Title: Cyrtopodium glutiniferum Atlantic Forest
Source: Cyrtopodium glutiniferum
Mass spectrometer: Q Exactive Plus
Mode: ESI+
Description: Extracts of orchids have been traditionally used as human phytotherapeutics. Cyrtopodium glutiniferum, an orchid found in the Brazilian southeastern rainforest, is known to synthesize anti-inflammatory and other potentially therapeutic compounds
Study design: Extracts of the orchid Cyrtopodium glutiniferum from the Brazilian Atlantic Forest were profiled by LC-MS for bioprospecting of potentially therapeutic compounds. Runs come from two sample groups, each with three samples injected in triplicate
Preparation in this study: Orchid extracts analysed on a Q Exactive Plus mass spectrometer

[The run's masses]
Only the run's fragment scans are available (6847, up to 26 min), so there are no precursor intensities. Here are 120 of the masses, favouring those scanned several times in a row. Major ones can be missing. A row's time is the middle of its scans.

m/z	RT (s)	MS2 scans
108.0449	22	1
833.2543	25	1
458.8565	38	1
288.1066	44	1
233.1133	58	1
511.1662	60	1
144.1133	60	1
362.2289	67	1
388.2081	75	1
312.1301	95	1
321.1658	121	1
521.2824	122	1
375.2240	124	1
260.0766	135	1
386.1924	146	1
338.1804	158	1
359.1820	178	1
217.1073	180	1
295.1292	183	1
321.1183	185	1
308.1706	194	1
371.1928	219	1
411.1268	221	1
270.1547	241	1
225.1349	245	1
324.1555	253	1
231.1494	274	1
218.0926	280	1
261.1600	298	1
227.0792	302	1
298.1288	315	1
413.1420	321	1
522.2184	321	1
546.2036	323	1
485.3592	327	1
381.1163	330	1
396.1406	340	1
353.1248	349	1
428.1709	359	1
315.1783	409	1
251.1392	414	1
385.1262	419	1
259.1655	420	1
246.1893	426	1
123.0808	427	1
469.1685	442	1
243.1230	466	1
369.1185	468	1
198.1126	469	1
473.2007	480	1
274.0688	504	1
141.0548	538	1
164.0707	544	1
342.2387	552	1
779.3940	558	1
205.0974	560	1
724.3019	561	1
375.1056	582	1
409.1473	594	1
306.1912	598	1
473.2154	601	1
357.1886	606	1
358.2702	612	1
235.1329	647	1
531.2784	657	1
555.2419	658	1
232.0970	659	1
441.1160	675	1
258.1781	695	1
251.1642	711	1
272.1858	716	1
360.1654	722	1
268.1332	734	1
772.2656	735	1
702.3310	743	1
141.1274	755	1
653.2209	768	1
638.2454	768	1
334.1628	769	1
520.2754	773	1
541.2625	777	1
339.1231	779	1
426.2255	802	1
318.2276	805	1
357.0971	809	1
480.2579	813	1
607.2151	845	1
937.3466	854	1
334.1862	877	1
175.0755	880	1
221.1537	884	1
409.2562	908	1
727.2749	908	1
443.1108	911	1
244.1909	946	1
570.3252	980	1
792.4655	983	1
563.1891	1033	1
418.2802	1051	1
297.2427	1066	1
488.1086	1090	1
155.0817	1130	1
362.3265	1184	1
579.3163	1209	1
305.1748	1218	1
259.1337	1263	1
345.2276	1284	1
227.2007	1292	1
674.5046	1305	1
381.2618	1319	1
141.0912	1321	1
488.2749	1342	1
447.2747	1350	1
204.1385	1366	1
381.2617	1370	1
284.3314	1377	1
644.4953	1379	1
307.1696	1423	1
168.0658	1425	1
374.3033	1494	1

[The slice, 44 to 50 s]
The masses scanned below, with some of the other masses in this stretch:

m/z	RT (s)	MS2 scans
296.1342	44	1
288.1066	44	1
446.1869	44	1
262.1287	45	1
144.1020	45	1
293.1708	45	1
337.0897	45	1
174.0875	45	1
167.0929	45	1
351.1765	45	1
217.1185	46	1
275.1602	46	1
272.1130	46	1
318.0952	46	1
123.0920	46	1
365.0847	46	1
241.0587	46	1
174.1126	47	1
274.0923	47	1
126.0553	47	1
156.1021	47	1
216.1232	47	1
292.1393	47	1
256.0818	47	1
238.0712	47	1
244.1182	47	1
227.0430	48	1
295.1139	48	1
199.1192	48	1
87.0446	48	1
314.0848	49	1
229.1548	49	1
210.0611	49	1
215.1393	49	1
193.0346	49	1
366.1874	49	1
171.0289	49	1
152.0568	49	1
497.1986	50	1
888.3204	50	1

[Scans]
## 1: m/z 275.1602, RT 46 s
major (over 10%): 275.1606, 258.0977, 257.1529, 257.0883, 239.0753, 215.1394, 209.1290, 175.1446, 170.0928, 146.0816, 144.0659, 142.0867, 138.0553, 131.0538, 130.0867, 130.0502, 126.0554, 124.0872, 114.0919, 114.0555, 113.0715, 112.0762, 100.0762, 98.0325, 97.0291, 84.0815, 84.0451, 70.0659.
Precursor ion composition C12H23N2O5+; no structure assigned.
Annotated peaks:
  m/z 70.0659 C4H8N+
  m/z 84.0451 C4H6NO+ loss of C8H17NO4
  m/z 84.0815 C5H10N+ loss of C7H13NO5
  m/z 97.0291 C5H5O2+ loss of C7H18N2O3
  m/z 100.0762 C5H10NO+ loss of C7H13NO4
  m/z 112.0762 C6H10NO+ loss of C6H13NO4
  m/z 113.0715 C5H9N2O+ loss of C7H14O4
  m/z 114.0555 C5H8NO2+ loss of C7H15NO3
  m/z 114.0919 C6H12NO+ loss of C6H11NO4
  m/z 126.0554 C6H8NO2+ loss of C6H15NO3
  m/z 130.0502 C5H8NO3+ loss of C7H15NO2
  m/z 130.0867 C6H12NO2+ loss of C6H11NO3
  m/z 138.0553 C7H8NO2+
  m/z 142.0867 C7H12NO2+ loss of C5H11NO3
  m/z 144.0659 C6H10NO3+ loss of C6H13NO2
  m/z 146.0816 C6H12NO3+ loss of C6H11NO2
  m/z 175.1446 C8H19N2O2+ loss of C4H4O3
  m/z 209.1290 C11H17N2O2+
  m/z 215.1394 C10H19N2O3+ loss of C2H4O2
  m/z 275.1606 C12H23N2O5+ (precursor)

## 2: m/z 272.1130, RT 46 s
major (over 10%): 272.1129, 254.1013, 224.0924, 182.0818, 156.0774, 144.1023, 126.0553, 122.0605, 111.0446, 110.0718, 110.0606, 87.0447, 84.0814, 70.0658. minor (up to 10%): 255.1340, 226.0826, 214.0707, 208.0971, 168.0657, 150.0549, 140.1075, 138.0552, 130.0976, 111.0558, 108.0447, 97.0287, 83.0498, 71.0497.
Likely formula C12H17NO6 ([M+H]+, ion C12H18NO6+). A better scan would help confirm this.
Annotated peaks:
  m/z 70.0658 C4H8N+
  m/z 71.0497 C4H7O+
  m/z 83.0498 C5H7O+ loss of C7H11NO5
  m/z 84.0814 C5H10N+ loss of C7H8O6
  m/z 87.0447 C4H7O2+ loss of C8H11NO4
  m/z 97.0287 C5H5O2+ loss of C7H13NO4
  m/z 108.0447 C6H6NO+ loss of C6H12O5
  m/z 110.0606 C6H8NO+ loss of C6H10O5
  m/z 111.0446 C6H7O2+ loss of C6H11NO4
  m/z 122.0605 C7H8NO+ loss of C5H10O5
  m/z 126.0553 C6H8NO2+ loss of C6H10O4
  m/z 138.0552 C7H8NO2+ loss of C5H10O4
  m/z 140.1075 C8H14NO+ loss of C4H4O5
  m/z 144.1023 C7H14NO2+ loss of C5H4O4
  m/z 150.0549 C8H8NO2+ loss of C4H10O4
  m/z 168.0657 C8H10NO3+ loss of C4H8O3
  m/z 182.0818 C9H12NO3+ loss of C3H6O3
  m/z 208.0971 C11H14NO3+ loss of CH2O2 + H2O
  m/z 224.0924 C11H14NO4+ loss of CH4O2
  m/z 272.1129 C12H18NO6+ (precursor)

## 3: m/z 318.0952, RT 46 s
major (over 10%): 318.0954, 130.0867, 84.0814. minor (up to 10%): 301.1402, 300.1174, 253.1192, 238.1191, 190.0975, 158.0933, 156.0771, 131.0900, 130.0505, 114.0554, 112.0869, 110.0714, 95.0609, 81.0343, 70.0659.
Ion formula probably C11H21KNO7+. This ion alone may not settle the call.
Annotated peaks:
  m/z 70.0659 C4H8N+
  m/z 81.0343 C5H5O+
  m/z 84.0814 C5H10N+
  m/z 130.0505 C5H8NO3+ loss of C6H13KO4
  m/z 130.0867 C6H12NO2+ loss of C5H9KO5
  m/z 318.0954 C11H21KNO7+ (precursor)

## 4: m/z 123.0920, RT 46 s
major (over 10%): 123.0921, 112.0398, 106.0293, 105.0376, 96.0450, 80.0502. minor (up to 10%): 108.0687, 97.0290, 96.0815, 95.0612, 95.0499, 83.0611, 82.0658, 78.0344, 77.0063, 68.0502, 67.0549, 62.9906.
Ion formula probably C7H11N2+. This spectrum alone may not be enough to confirm it.

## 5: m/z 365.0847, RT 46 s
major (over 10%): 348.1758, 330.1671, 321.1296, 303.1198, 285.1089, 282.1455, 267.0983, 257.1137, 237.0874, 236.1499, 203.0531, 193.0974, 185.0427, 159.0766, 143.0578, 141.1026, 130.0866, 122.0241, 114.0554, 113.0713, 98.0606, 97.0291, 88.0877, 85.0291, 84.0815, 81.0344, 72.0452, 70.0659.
By mass alone: 141.1026 C7H13N2O+, 130.0866 C6H12NO2+, 114.0554 C5H8NO2+, 113.0713 C5H9N2O+, 98.0606 C5H8NO+, 97.0291 C5H5O2+, 88.0877 C3H10N3+, 85.0291 C4H5O2+, 84.0815 C5H10N+.

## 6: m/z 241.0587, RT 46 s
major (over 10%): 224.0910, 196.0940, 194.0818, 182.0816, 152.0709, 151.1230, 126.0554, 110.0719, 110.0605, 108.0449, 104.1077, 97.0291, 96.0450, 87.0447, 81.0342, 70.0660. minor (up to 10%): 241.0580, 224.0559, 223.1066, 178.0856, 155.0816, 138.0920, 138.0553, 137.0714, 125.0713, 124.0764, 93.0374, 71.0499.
Likely formula C8H14N2O4 ([M+K]+, ion C8H14KN2O4+). This ion alone may not settle the call.
Annotated peaks:
  m/z 70.0660 C4H8N+ loss of C4H6KNO4
  m/z 71.0499 C4H7O+ loss of C4H7KN2O3
  m/z 81.0342 C5H5O+ loss of C3H9KN2O3
  m/z 87.0447 C4H7O2+ loss of C4H7KN2O2
  m/z 96.0450 C5H6NO+ loss of C3H8KNO3
  m/z 97.0291 C5H5O2+ loss of C3H9KN2O2
  m/z 104.1077 C5H14NO+ loss of C3KNO3
  m/z 108.0449 C6H6NO+
  m/z 110.0605 C6H8NO+ loss of C2H6KNO3
  m/z 124.0764 C7H10NO+ loss of CH4KNO3
  m/z 125.0713 C6H9N2O+ loss of C2H5KO3
  m/z 126.0554 C6H8NO2+ loss of C2H6KNO2
  m/z 137.0714 C7H9N2O+
  m/z 138.0553 C7H8NO2+
  m/z 138.0920 C8H12NO+ loss of H2KNO3
  m/z 152.0709 C8H10NO2+
  m/z 155.0816 C7H11N2O2+ loss of CH3KO2
  m/z 241.0580 C8H14KN2O4+ (precursor)

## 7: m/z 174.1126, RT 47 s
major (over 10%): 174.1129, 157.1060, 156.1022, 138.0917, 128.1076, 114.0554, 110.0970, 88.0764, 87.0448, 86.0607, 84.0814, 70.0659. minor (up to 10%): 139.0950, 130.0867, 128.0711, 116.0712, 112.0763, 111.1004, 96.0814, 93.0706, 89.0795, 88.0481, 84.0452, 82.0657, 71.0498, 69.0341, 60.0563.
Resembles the [M+H]+ spectrum of a known compound (CC(CO)NCCCC(=O)O, m/z 162.1125); the precursor differs by +C. That gives C8H15NO3 ([M+H]+). The link is tentative.
Annotated peaks:
  m/z 69.0341 C4H5O+ loss of C4H11NO2
  m/z 70.0659 C4H8N+ loss of C4H8O3
  m/z 86.0607 C4H8NO+ loss of C4H8O2
  m/z 87.0448 C4H7O2+ loss of C4H9NO
  m/z 88.0764 C4H10NO+ loss of C4H6O2
  m/z 110.0970 C7H12N+ loss of CH2O2 + H2O
  m/z 116.0712 C5H10NO2+ loss of C3H6O
  m/z 138.0917 C8H12NO+ loss of 2 H2O
  m/z 156.1022 C8H14NO2+ loss of H2O
  m/z 174.1129 C8H16NO3+ (precursor)

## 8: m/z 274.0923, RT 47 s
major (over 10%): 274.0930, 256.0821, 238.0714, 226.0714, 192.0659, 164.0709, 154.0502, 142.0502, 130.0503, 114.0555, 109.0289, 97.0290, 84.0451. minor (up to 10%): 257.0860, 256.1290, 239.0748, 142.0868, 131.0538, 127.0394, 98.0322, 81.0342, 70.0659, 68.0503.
The ion is C11H16NO7+.
Annotated peaks:
  m/z 70.0659 C4H8N+
  m/z 81.0342 C5H5O+ loss of C6H11NO6
  m/z 84.0451 C4H6NO+ loss of C7H10O6
  m/z 97.0290 C5H5O2+ loss of C6H11NO5
  m/z 109.0289 C6H5O2+ loss of C5H11NO5
  m/z 114.0555 C5H8NO2+ loss of C6H8O5
  m/z 127.0394 C6H7O3+ loss of C5H9NO4
  m/z 130.0503 C5H8NO3+ loss of C6H8O4
  m/z 142.0502 C6H8NO3+ loss of C5H8O4
  m/z 154.0502 C7H8NO3+ loss of C4H8O4
  m/z 164.0709 C9H10NO2+ loss of C2H6O5
  m/z 192.0659 C10H10NO3+
  m/z 226.0714 C10H12NO5+ loss of CH4O2
  m/z 238.0714 C11H12NO5+ loss of 2 H2O
  m/z 256.0821 C11H14NO6+ loss of H2O
  m/z 274.0930 C11H16NO7+ (precursor)

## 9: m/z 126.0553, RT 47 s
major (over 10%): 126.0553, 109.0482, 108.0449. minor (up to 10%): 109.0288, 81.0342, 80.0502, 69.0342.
The ion is C6H8NO2+.
Annotated peaks:
  m/z 69.0342 C4H5O+ loss of C2H3NO
  m/z 80.0502 C5H6N+ loss of CH2O2
  m/z 81.0342 C5H5O+ loss of CH3NO
  m/z 108.0449 C6H6NO+ loss of H2O
  m/z 109.0288 C6H5O2+ loss of NH3
  m/z 126.0553 C6H8NO2+ (precursor)

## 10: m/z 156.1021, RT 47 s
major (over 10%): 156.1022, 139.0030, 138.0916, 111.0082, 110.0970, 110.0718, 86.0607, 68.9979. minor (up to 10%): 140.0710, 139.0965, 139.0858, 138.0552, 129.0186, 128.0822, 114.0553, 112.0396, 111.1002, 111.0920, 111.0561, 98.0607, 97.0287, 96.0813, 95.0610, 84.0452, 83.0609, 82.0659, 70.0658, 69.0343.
Likely formula C8H13NO2 ([M+H]+, ion C8H14NO2+).
Annotated peaks:
  m/z 68.9979 C3HO2+ loss of C5H13N
  m/z 69.0343 C4H5O+ loss of C4H9NO
  m/z 70.0658 C4H8N+ loss of C4H6O2
  m/z 82.0659 C5H8N+ loss of C3H6O2
  m/z 84.0452 C4H6NO+ loss of C4H8O
  m/z 86.0607 C4H8NO+ loss of C4H6O
  m/z 96.0813 C6H10N+ loss of C2H4O2
  m/z 97.0287 C5H5O2+ loss of C3H9N
  m/z 98.0607 C5H8NO+ loss of C3H6O
  m/z 110.0970 C7H12N+ loss of CH2O2
  m/z 112.0396 C5H6NO2+ loss of C3H8
  m/z 114.0553 C5H8NO2+ loss of C3H6
  m/z 138.0916 C8H12NO+ loss of H2O
  m/z 140.0710 C7H10NO2+ loss of CH4
  m/z 156.1022 C8H14NO2+ (precursor)

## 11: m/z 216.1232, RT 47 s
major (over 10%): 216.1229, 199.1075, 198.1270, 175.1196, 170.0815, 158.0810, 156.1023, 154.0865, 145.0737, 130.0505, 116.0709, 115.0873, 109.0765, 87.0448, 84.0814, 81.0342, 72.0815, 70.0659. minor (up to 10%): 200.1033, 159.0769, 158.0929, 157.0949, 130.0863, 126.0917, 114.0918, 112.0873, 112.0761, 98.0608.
Likely formula C10H17NO4 ([M+H]+, ion C10H18NO4+).
Annotated peaks:
  m/z 70.0659 C4H8N+ loss of C6H10O4
  m/z 72.0815 C4H10N+ loss of C6H8O4
  m/z 81.0342 C5H5O+ loss of C5H13NO3
  m/z 84.0814 C5H10N+ loss of C5H8O4
  m/z 87.0448 C4H7O2+ loss of C6H11NO2
  m/z 98.0608 C5H8NO+ loss of C5H10O3
  m/z 112.0761 C6H10NO+ loss of C4H8O3
  m/z 114.0918 C6H12NO+ loss of C4H6O3
  m/z 116.0709 C5H10NO2+ loss of C5H8O2
  m/z 126.0917 C7H12NO+ loss of C3H6O3
  m/z 130.0505 C5H8NO3+ loss of C5H10O
  m/z 130.0863 C6H12NO2+ loss of C4H6O2
  m/z 154.0865 C8H12NO2+ loss of C2H6O2
  m/z 156.1023 C8H14NO2+ loss of C2H4O2
  m/z 158.0810 C7H12NO3+ loss of C3H6O
  m/z 170.0815 C8H12NO3+ loss of C2H6O
  m/z 216.1229 C10H18NO4+ (precursor)

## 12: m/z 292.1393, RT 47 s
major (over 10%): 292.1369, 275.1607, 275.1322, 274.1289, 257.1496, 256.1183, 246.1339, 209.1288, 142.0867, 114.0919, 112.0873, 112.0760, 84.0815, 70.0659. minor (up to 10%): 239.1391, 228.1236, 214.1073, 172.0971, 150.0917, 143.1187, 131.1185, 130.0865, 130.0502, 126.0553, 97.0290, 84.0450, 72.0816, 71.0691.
Likely formula C12H21NO7 ([M+H]+, ion C12H22NO7+).
Annotated peaks:
  m/z 70.0659 C4H8N+
  m/z 72.0816 C4H10N+
  m/z 84.0450 C4H6NO+
  m/z 84.0815 C5H10N+
  m/z 97.0290 C5H5O2+ loss of C7H17NO5
  m/z 112.0760 C6H10NO+ loss of C6H12O6
  m/z 114.0919 C6H12NO+ loss of C6H10O6
  m/z 126.0553 C6H8NO2+ loss of C6H14O5
  m/z 130.0502 C5H8NO3+ loss of C7H14O4
  m/z 130.0865 C6H12NO2+ loss of C6H10O5
  m/z 142.0867 C7H12NO2+ loss of C5H10O5
  m/z 150.0917 C9H12NO+
  m/z 172.0971 C8H14NO3+ loss of C4H8O4
  m/z 228.1236 C11H18NO4+ loss of CH2O2 + H2O
  m/z 246.1339 C11H20NO5+ loss of CH2O2
  m/z 256.1183 C12H18NO5+ loss of 2 H2O
  m/z 274.1289 C12H20NO6+ loss of H2O
  m/z 292.1369 C12H22NO7+ (precursor)

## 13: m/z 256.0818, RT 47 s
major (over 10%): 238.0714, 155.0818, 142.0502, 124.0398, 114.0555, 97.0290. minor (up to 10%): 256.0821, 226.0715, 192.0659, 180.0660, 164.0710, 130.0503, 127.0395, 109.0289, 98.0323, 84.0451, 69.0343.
The ion is C11H14NO6+. Class: Carboxylic acids and derivatives.
Annotated peaks:
  m/z 84.0451 C4H6NO+ loss of C7H8O5
  m/z 97.0290 C5H5O2+ loss of C6H9NO4
  m/z 109.0289 C6H5O2+ loss of C5H9NO4
  m/z 114.0555 C5H8NO2+ loss of C6H6O4
  m/z 124.0398 C6H6NO2+ loss of C5H8O4
  m/z 127.0395 C6H7O3+ loss of C5H7NO3
  m/z 130.0503 C5H8NO3+ loss of C6H6O3
  m/z 142.0502 C6H8NO3+ loss of C5H6O3
  m/z 180.0660 C9H10NO3+ loss of C2H4O3
  m/z 192.0659 C10H10NO3+ loss of CH2O2 + H2O
  m/z 226.0715 C10H12NO5+ loss of CH2O
  m/z 238.0714 C11H12NO5+ loss of H2O
  m/z 256.0821 C11H14NO6+ (precursor)

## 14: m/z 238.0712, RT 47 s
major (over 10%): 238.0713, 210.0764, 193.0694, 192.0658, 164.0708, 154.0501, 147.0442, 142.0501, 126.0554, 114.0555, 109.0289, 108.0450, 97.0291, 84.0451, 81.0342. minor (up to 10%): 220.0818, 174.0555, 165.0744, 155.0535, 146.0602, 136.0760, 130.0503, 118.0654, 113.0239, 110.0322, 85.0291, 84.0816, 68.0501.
Likely formula C11H11NO5 ([M+H]+, ion C11H12NO5+). Class: Carboxylic acids and derivatives.
Candidates for C11H11NO5 [M+H]+, with the chance of each:
  O=C(CN1C(=O)CCC1C(=O)O)c1ccco1 0.38
  none of these 0.62
Annotated peaks:
  m/z 68.0501 C4H6N+ loss of C7H6O5
  m/z 81.0342 C5H5O+ loss of C6H7NO4
  m/z 84.0451 C4H6NO+ loss of C7H6O4
  m/z 85.0291 C4H5O2+ loss of C7H7NO3
  m/z 97.0291 C5H5O2+ loss of C6H7NO3
  m/z 108.0450 C6H6NO+ loss of C5H6O4
  m/z 109.0289 C6H5O2+ loss of C5H7NO3
  m/z 113.0239 C5H5O3+ loss of C6H7NO2
  m/z 114.0555 C5H8NO2+ loss of C6H4O3
  m/z 118.0654 C8H8N+ loss of C3H4O5
  m/z 126.0554 C6H8NO2+ loss of C5H4O3
  m/z 130.0503 C5H8NO3+ loss of C6H4O2
  m/z 136.0760 C8H10NO+ loss of C3H2O4
  m/z 142.0501 C6H8NO3+ loss of C5H4O2
  m/z 146.0602 C9H8NO+ loss of C2H4O4
  m/z 147.0442 C9H7O2+ loss of C2H5NO3
  m/z 154.0501 C7H8NO3+ loss of C4H4O2
  m/z 164.0708 C9H10NO2+ loss of C2H2O3
  m/z 174.0555 C10H8NO2+ loss of CH2O2 + H2O
  m/z 192.0658 C10H10NO3+ loss of CH2O2
  m/z 210.0764 C10H12NO4+ loss of CO
  m/z 238.0713 C11H12NO5+ (precursor)

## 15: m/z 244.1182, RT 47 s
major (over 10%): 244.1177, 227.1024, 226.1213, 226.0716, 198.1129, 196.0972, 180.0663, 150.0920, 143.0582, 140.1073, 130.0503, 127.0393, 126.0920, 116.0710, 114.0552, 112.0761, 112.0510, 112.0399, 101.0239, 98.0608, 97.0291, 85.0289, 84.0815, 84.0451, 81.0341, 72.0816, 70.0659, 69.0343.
The ion is C11H18NO5+.
Annotated peaks:
  m/z 69.0343 C4H5O+ loss of C7H13NO4
  m/z 70.0659 C4H8N+ loss of C7H10O5
  m/z 72.0816 C4H10N+ loss of C7H8O5
  m/z 81.0341 C5H5O+ loss of C6H13NO4
  m/z 84.0451 C4H6NO+ loss of C7H12O4
  m/z 84.0815 C5H10N+ loss of C6H8O5
  m/z 85.0289 C4H5O2+ loss of C7H13NO3
  m/z 97.0291 C5H5O2+ loss of C6H13NO3
  m/z 98.0608 C5H8NO+ loss of C6H10O4
  m/z 101.0239 C4H5O3+ loss of C7H13NO2
  m/z 112.0399 C5H6NO2+ loss of C6H12O3
  m/z 112.0761 C6H10NO+ loss of C5H8O4
  m/z 114.0552 C5H8NO2+ loss of C6H10O3
  m/z 116.0710 C5H10NO2+ loss of C6H8O3
  m/z 126.0920 C7H12NO+ loss of C4H6O4
  m/z 127.0393 C6H7O3+ loss of C5H11NO2
  m/z 130.0503 C5H8NO3+ loss of C6H10O2
  m/z 140.1073 C8H14NO+ loss of C3H4O4
  m/z 150.0920 C9H12NO+ loss of C2H6O4
  m/z 180.0663 C9H10NO3+
  m/z 196.0972 C10H14NO3+ loss of CH4O2
  m/z 198.1129 C10H16NO3+ loss of CH2O2
  m/z 244.1177 C11H18NO5+ (precursor)

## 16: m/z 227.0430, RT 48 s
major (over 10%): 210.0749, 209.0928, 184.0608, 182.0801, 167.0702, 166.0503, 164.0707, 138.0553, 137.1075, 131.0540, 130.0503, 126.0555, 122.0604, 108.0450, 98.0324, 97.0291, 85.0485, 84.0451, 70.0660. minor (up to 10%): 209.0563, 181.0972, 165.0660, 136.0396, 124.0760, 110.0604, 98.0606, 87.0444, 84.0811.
By mass alone: 166.0503 C8H8NO3+, 136.0396 C7H6NO2+, 130.0503 C5H8NO3+, 108.0450 C6H6NO+, 97.0291 C5H5O2+, 87.0444 C4H7O2+, 84.0451 C4H6NO+.

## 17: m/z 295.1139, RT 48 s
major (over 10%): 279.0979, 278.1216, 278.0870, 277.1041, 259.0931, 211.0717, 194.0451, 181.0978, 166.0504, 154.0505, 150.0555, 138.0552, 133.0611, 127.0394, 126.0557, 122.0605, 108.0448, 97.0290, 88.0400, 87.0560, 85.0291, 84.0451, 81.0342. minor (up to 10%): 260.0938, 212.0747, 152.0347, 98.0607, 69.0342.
Likely formula C10H18N2O8 ([M+H]+, ion C10H19N2O8+).
Candidates for C10H18N2O8 [M+H]+, with the chance of each:
  Fructose-asparagine, NC(=O)CC(NCC(=O)C(O)C(O)C(O)CO)C(=O)O 0.31
  NC(=O)CC(NCC1(O)OCC(O)C(O)C1O)C(=O)O 0.04
  NC(=O)CC(NC(C=O)C(O)C(O)C(O)CO)C(=O)O (in silico) 0.04
  none of these 0.61
Annotated peaks:
  m/z 69.0342 C4H5O+
  m/z 81.0342 C5H5O+
  m/z 84.0451 C4H6NO+
  m/z 85.0291 C4H5O2+
  m/z 87.0560 C3H7N2O+
  m/z 88.0400 C3H6NO2+
  m/z 97.0290 C5H5O2+ loss of C5H14N2O6
  m/z 98.0607 C5H8NO+ loss of C5H11NO7
  m/z 108.0448 C6H6NO+
  m/z 122.0605 C7H8NO+
  m/z 126.0557 C6H8NO2+ loss of C4H11NO6
  m/z 127.0394 C6H7O3+ loss of C4H12N2O5
  m/z 133.0611 C4H9N2O3+ loss of C6H10O5
  m/z 138.0552 C7H8NO2+
  m/z 150.0555 C8H8NO2+
  m/z 152.0347 C7H6NO3+
  m/z 154.0505 C7H8NO3+
  m/z 166.0504 C8H8NO3+
  m/z 181.0978 C9H13N2O2+
  m/z 194.0451 C9H8NO4+
  m/z 211.0717 C9H11N2O4+
  m/z 259.0931 C10H15N2O6+ loss of 2 H2O
  m/z 277.1041 C10H17N2O7+ loss of H2O

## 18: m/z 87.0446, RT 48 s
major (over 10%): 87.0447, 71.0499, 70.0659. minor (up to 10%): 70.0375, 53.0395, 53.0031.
By mass alone: 71.0499 C4H7O+.

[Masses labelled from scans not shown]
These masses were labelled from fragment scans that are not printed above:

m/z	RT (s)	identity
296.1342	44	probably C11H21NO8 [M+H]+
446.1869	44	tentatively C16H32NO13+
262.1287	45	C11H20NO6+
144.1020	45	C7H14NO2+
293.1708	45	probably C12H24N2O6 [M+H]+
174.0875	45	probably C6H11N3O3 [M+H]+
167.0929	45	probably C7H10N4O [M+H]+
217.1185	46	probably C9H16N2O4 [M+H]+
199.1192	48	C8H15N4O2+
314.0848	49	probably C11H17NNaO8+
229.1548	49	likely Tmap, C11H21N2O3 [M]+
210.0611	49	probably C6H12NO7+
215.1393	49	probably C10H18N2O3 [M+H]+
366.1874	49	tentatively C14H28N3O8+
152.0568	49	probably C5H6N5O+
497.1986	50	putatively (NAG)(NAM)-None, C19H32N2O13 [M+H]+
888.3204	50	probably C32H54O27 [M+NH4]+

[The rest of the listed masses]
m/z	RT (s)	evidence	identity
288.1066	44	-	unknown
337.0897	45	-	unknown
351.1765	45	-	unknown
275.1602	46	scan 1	C12H23N2O5+
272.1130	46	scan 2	probably C12H17NO6 [M+H]+
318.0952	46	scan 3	tentatively C11H21KNO7+
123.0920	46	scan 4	tentatively C7H11N2+
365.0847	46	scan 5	unknown
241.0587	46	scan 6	probably C8H14N2O4 [M+K]+
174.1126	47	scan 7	probably C8H15NO3 [M+H]+
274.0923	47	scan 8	C11H16NO7+
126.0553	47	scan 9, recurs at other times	C6H8NO2+ (perhaps background, or a peak's tail)
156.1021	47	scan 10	probably C8H13NO2 [M+H]+
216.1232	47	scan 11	probably C10H17NO4 [M+H]+
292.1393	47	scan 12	probably C12H21NO7 [M+H]+
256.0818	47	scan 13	C11H14NO6+
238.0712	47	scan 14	probably C11H11NO5 [M+H]+
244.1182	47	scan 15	C11H18NO5+
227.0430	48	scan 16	unknown
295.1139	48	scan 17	probably C10H18N2O8 [M+H]+
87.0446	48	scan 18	unknown
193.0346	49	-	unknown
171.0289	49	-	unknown